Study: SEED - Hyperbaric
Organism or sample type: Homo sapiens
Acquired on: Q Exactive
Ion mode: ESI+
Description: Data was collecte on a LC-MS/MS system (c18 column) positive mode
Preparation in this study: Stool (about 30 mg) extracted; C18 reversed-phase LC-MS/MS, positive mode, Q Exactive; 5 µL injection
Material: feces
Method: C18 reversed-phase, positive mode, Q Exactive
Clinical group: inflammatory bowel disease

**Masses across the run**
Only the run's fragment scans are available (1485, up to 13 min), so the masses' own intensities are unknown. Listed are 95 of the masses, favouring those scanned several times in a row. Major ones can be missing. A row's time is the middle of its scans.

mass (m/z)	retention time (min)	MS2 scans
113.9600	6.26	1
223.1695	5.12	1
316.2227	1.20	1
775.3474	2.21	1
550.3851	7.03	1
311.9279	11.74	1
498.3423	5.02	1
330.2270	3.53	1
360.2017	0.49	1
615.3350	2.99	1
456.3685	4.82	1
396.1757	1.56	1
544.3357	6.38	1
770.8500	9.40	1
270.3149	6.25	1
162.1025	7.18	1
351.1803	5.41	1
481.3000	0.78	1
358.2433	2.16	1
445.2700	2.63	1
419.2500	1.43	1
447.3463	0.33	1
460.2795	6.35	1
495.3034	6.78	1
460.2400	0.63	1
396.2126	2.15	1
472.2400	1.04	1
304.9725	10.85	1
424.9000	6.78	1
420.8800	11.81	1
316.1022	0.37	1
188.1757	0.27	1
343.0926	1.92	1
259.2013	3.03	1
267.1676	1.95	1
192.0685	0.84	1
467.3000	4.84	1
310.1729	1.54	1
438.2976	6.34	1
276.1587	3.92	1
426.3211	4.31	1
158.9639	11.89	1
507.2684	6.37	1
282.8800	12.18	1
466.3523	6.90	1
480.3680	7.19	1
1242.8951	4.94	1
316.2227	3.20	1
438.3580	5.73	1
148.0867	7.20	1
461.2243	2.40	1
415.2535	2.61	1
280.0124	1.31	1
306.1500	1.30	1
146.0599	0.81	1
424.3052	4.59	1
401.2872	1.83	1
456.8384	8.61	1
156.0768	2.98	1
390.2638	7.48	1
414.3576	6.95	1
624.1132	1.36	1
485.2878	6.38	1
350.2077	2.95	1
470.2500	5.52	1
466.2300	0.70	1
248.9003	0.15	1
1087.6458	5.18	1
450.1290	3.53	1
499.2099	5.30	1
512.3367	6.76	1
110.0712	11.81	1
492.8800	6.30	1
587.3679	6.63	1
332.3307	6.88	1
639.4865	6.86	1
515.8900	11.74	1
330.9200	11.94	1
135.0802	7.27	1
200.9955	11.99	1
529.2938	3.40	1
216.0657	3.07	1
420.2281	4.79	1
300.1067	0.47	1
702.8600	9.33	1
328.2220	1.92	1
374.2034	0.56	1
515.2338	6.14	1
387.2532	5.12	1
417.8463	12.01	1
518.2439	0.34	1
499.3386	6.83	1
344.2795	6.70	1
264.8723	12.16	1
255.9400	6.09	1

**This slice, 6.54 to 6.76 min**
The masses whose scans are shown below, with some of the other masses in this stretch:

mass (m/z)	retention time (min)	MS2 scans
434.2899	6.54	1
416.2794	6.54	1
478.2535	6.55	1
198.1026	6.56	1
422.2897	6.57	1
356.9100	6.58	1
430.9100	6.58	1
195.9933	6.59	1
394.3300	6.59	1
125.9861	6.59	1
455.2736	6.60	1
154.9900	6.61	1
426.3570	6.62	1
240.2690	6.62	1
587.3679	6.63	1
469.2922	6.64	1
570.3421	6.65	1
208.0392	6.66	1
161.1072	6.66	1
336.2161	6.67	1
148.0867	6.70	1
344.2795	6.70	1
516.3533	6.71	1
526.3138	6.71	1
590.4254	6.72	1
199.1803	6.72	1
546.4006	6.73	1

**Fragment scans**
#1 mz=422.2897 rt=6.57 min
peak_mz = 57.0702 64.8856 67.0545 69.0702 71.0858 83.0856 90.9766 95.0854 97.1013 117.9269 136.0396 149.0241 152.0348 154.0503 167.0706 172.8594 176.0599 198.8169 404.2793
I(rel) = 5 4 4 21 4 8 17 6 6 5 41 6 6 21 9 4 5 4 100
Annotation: Likely formula C24H39NO5 ([M+H]+, ion C24H40NO5+). Estimated probability 0.98. Likely class: Benzene and substituted derivatives.
Peak formulas, by exact mass:
- 57.0702 C4H9+
- 67.0545 C5H7+
- 69.0702 C5H9+
- 83.0856 C6H11+
- 95.0854 C7H11+
- 97.1013 C7H13+
- 136.0396 C7H6NO2+
- 149.0241 C8H5O3+
- 152.0348 C7H6NO3+
- 154.0503 C7H8NO3+
- 167.0706 C9H11O3+
- 404.2793 C24H38NO4+ loss of H2O

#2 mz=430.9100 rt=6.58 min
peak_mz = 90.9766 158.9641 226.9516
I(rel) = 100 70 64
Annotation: Likely salt cluster ion. Estimated probability 0.80.

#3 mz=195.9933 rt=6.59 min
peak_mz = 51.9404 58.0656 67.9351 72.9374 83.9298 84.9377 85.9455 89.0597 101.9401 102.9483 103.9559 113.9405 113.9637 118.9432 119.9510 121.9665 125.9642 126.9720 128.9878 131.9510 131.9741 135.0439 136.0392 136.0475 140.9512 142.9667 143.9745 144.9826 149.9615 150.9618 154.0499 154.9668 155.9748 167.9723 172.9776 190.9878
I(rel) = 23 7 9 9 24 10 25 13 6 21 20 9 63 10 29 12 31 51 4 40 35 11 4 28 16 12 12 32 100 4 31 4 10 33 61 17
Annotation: Likely inorganic or metal-containing ion. Estimated probability 0.80.

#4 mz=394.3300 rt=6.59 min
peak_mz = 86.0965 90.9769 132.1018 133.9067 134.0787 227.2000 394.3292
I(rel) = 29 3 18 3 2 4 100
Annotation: By mass alone: 132.1018 C6H14NO2+, 86.0965 C5H12N+. Often a marker: 86.0965 (leucine or isoleucine immonium); isomers are possible. Ranked ion formulas (unconfirmed): C24H44NO3+, score 0.31. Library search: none.

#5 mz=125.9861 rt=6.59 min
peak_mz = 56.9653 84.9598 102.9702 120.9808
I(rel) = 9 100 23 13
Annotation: Reads as calcium adduct ion (CaC3H4NO2+). Estimated probability 0.65.

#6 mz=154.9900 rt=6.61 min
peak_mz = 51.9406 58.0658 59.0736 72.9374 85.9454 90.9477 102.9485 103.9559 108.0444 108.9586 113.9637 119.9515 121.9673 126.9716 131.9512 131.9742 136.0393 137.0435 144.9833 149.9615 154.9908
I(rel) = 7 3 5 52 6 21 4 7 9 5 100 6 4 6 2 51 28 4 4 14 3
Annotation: Likely inorganic or metal-containing ion. Estimated probability 0.80.

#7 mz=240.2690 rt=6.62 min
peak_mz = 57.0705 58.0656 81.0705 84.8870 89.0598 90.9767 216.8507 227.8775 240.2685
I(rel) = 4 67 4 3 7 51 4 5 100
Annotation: Best ion formula, uncertain: C16H34N+. Estimated probability 0.81.
Peak formulas, by exact mass:
- 57.0705 C4H9+
- 58.0656 C3H8N+
- 81.0705 C6H9+
- 240.2685 precursor

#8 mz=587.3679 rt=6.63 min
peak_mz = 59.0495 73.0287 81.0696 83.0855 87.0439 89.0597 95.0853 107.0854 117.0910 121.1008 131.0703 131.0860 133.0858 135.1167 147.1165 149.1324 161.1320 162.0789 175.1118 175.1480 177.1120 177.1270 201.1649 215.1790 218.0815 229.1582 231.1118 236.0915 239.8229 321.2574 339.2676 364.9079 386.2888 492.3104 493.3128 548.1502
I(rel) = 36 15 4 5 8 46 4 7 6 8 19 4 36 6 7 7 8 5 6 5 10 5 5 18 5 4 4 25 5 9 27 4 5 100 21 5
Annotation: Best ion formula, uncertain: C33H51N2O7+. This ion alone may not settle the call. Estimated probability 0.67.
Peak formulas, by exact mass:
- 59.0495 C3H7O+
- 73.0287 C3H5O2+
- 83.0855 C6H11+
- 87.0439 C4H7O2+
- 95.0853 C7H11+
- 107.0854 C8H11+
- 117.0910 C6H13O2+
- 121.1008 C9H13+
- 131.0703 C6H11O3+
- 131.0860 C10H11+
- 135.1167 C10H15+
- 147.1165 C11H15+
- 149.1324 C11H17+
- 161.1320 C12H17+
- 175.1118 C12H15O+
- 175.1480 C13H19+
- 177.1270 C12H17O+
- 215.1790 C16H23+
- 218.0815 C12H12NO3+
- 229.1582 C16H21O+
- 231.1118 C13H15N2O2+
- 236.0915 C12H14NO4+
- 321.2574 C24H33+
- 339.2676 C24H35O+
- 386.2888 C21H40NO5+
- 492.3104 C31H42NO4+

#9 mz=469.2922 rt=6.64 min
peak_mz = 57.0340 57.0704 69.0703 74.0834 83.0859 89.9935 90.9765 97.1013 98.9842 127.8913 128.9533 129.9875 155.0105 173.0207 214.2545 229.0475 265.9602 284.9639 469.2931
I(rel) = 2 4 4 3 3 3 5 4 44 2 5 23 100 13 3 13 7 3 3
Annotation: Probably LPG O-16:1, C22H45O8P, as [M+H]+. Estimated probability 0.89.
Peak formulas, by exact mass:
- 98.9842 H4O4P+
- 155.0105 C3H8O5P+
- 173.0207 C3H10O6P+
- 229.0475 C6H14O7P+
- 469.2931 precursor

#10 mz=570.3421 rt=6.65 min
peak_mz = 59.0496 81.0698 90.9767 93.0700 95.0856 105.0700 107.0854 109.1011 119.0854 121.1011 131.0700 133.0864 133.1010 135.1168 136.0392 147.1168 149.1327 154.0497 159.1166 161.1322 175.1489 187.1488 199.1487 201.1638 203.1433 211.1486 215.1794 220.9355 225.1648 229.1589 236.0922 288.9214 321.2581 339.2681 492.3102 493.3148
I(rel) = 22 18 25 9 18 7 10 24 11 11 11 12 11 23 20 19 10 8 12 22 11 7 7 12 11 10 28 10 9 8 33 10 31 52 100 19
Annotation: Likely formula C33H47NO7 ([M+H]+, ion C33H48NO7+). Estimated probability 0.77. Likely class: Steroids and steroid derivatives.
Peak formulas, by exact mass:
- 59.0496 C3H7O+
- 81.0698 C6H9+
- 93.0700 C7H9+
- 95.0856 C7H11+
- 105.0700 C8H9+
- 107.0854 C8H11+
- 109.1011 C8H13+
- 119.0854 C9H11+
- 121.1011 C9H13+
- 131.0700 C6H11O3+
- 133.1010 C10H13+
- 135.1168 C10H15+
- 136.0392 C7H6NO2+
- 147.1168 C11H15+
- 149.1327 C11H17+
- 154.0497 C7H8NO3+
- 159.1166 C12H15+
- 161.1322 C12H17+
- 175.1489 C13H19+
- 187.1488 C14H19+
- 199.1487 C15H19+
- 201.1638 C15H21+
- 203.1433 C14H19O+
- 211.1486 C16H19+
- 215.1794 C16H23+
- 225.1648 C17H21+
- 229.1589 C16H21O+
- 236.0922 C12H14NO4+
- 321.2581 C24H33+
- 339.2681 C24H35O+
- 492.3102 C31H42NO4+ loss of C2H6O3

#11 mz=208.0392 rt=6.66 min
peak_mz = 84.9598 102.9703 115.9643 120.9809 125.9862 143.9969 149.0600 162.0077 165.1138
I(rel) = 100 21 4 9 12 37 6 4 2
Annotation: Reads as calcium adduct ion (CaC7H10N3O2+). Estimated probability 0.80.

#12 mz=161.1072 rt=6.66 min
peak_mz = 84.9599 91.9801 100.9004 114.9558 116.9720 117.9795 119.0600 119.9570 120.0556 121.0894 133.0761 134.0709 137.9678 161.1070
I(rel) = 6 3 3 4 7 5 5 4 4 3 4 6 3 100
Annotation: Best ion formula, uncertain: C10H13N2+. This spectrum alone may not be enough to confirm it.

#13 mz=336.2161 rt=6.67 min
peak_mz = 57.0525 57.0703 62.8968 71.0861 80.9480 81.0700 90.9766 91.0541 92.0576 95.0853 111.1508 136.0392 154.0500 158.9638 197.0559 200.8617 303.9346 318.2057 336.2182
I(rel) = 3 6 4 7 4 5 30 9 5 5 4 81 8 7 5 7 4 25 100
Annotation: Likely formula C19H29NO4 ([M+H]+, ion C19H30NO4+). Estimated probability 0.72.
Peak formulas, by exact mass:
- 57.0703 C4H9+
- 71.0861 C5H11+
- 81.0700 C6H9+
- 91.0541 C7H7+
- 95.0853 C7H11+
- 136.0392 C7H6NO2+
- 154.0500 C7H8NO3+
- 318.2057 C19H28NO3+ loss of H2O
- 336.2182 precursor
Structure candidates for C19H29NO4 [M+H]+, most likely first:
- 5-(dodecanoylamino)-2-hydroxybenzoic acid, CCCCCCCCCCCC(=O)Nc1ccc(O)c(C(=O)O)c1, p=19%
- 4-(dodecanoylamino)-2-hydroxybenzoic acid, CCCCCCCCCCCC(=O)Nc1ccc(C(=O)O)c(O)c1, p=9%
- none of these, p=72%

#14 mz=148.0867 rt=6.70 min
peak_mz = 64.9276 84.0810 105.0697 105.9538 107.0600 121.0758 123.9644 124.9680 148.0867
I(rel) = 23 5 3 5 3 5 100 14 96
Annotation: Best ion formula, uncertain: C8H10N3+. A better scan would help confirm this. Much of the strong signal is not assigned to this ion.

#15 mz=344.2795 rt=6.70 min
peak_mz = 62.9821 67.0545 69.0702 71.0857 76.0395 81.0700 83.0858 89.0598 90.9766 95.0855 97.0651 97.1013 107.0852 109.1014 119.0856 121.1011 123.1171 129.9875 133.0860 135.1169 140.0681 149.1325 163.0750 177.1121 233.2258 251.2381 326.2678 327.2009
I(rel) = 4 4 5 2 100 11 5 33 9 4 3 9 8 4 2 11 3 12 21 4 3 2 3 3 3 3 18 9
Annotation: Composition C19H38NO4+; not identified further. Estimated probability 1.00. Likely class: Carboxylic acids and derivatives.
Peak formulas, by exact mass:
- 69.0702 C5H9+
- 76.0395 C2H6NO2+
- 81.0700 C6H9+
- 83.0858 C6H11+
- 95.0855 C7H11+
- 97.1013 C7H13+
- 107.0852 C8H11+
- 121.1011 C9H13+
- 326.2678 C19H36NO3+ loss of H2O

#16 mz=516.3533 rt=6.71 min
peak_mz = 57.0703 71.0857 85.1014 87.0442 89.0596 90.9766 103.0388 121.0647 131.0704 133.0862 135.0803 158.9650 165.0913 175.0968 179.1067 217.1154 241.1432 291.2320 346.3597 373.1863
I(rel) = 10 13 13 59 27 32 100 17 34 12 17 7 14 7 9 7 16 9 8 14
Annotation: [M+NH4]+ of C27H46O8; a weak lead is CCCCCCCCCc1ccc(OCCOCCOCCOCCOCCOCC(=O)O)cc1 or something close to it. Estimated probability 0.51.
Peak formulas, by exact mass:
- 57.0703 C4H9+
- 71.0857 C5H11+
- 85.1014 C6H13+
- 87.0442 C4H7O2+
- 103.0388 C4H7O3+
- 121.0647 C8H9O+
- 131.0704 C6H11O3+
- 135.0803 C9H11O+
- 165.0913 C10H13O2+
- 175.0968 C8H15O4+
- 179.1067 C11H15O2+
- 241.1432 C13H21O4+
- 291.2320 C19H31O2+
- 373.1863 C18H29O8+
Structure candidates for C27H46O8 [M+NH4]+, most likely first:
- CCCCCCCCCc1ccc(OCCOCCOCCOCCOCCOCC(=O)O)cc1, p=34%
- CCCCCCC(C)(C)c1ccc(OCCOCCOCCOCCOCCOCC(=O)O)cc1 (in silico), p=3%
- none of these, p=63%

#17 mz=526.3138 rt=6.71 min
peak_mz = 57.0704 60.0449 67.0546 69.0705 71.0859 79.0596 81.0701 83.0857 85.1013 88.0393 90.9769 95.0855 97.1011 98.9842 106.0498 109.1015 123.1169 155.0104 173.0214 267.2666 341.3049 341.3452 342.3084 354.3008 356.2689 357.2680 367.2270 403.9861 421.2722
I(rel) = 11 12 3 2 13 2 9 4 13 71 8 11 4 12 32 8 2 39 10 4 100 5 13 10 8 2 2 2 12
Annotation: Tentatively the lipid LPS 18:0 (C24H48NO9P, [M+H]+). Estimated probability 0.69.
Peak formulas, by exact mass:
- 57.0704 C4H9+
- 60.0449 C2H6NO+
- 71.0859 C5H11+
- 81.0701 C6H9+
- 85.1013 C6H13+
- 88.0393 C3H6NO2+
- 95.0855 C7H11+
- 97.1011 C7H13+
- 98.9842 H4O4P+
- 106.0498 C3H8NO3+
- 109.1015 C8H13+
- 155.0104 C3H8O5P+
- 173.0214 C3H10O6P+
- 341.3049 C21H41O3+
- 354.3008 C21H40NO3+
- 421.2722 C21H42O6P+

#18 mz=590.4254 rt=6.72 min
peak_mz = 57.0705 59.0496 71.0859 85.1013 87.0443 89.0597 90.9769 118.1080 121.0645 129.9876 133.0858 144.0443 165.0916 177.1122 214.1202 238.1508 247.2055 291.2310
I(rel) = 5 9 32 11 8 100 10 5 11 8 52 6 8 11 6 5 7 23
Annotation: [M+NH4]+ of C31H56O9; a weak lead is CCCCCCCCCc1ccc(OCCOCCOCCOCCOCCOCCOCCOCCO)cc1 or something close to it. Estimated probability 0.53. Likely class: Phenol ethers.
Peak formulas, by exact mass:
- 57.0705 C4H9+
- 59.0496 C3H7O+
- 71.0859 C5H11+
- 85.1013 C6H13+
- 87.0443 C4H7O2+
- 121.0645 C8H9O+
- 165.0916 C10H13O2+
- 247.2055 C17H27O+
- 291.2310 C19H31O2+
Structure candidates for C31H56O9 [M+NH4]+, most likely first:
- CCCCCCCCCc1ccc(OCCOCCOCCOCCOCCOCCOCCOCCO)cc1, p=42%
- CCCCCCC(C)(C)c1ccc(OCCOCCOCCOCCOCCOCCOCCOCCO)cc1, p=7%
- CCC(C)CCC(CC)c1ccc(OCCOCCOCCOCCOCCOCCOCCOCCO)cc1, p=3%
- none of these, p=48%

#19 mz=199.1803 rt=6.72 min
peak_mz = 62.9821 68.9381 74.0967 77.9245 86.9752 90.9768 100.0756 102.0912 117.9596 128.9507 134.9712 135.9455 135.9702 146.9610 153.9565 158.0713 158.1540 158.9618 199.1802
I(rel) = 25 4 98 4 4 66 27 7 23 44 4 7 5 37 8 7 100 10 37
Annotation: Best ion formula, uncertain: C11H23N2O+. Estimated probability 0.64.
Peak formulas, by exact mass:
- 74.0967 C4H12N+
- 100.0756 C5H10NO+ loss of C6H13N
- 102.0912 C5H12NO+ loss of C6H11N
- 158.1540 C9H20NO+ loss of C2H3N
- 199.1802 precursor

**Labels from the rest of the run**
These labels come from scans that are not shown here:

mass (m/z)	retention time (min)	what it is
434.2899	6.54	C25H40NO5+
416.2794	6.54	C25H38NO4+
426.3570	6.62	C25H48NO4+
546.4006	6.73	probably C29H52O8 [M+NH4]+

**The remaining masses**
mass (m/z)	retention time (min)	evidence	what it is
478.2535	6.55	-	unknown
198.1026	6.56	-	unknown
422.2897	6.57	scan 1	probably C24H39NO5 [M+H]+
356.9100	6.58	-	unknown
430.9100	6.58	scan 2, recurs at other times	probably a salt cluster ion (perhaps background, or a peak's tail)
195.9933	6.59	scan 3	probably an inorganic or metal-containing ion
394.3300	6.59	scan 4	unknown
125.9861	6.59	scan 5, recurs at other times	probably a calcium adduct ion (perhaps background, or a peak's tail)
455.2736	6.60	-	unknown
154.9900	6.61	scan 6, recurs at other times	probably an inorganic or metal-containing ion (perhaps background, or a peak's tail)
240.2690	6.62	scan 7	tentatively C16H34N+
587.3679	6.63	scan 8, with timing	probably [M+NH4]+ of the molecule that gives 570.3421 (C33H47NO7)
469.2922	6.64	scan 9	likely LPG O-16:1, C22H45O8P [M+H]+
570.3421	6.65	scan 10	probably C33H47NO7 [M+H]+
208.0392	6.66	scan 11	probably a calcium adduct ion
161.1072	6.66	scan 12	tentatively C10H13N2+
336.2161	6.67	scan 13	probably C19H29NO4 [M+H]+
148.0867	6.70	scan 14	tentatively C8H10N3+ (the spectrum may be mixed)
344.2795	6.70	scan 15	C19H38NO4+
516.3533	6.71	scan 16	tentatively CCCCCCCCCc1ccc(OCCOCCOCCOCCOCCOCC(=O)O)cc1 or an isomer, C27H46O8 [M+NH4]+, usually a lab contaminant
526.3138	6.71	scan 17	tentatively LPS 18:0, C24H48NO9P [M+H]+
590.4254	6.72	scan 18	tentatively CCCCCCCCCc1ccc(OCCOCCOCCOCCOCCOCCOCCOCCO)cc1 or an isomer, C31H56O9 [M+NH4]+, usually a lab contaminant
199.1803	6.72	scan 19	tentatively C11H23N2O+

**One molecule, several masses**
- At 6.65 min, 2 masses probably come from one molecule, C33H47NO7: 570.3421 [M+H]+ and 587.3679 [M+NH4]+.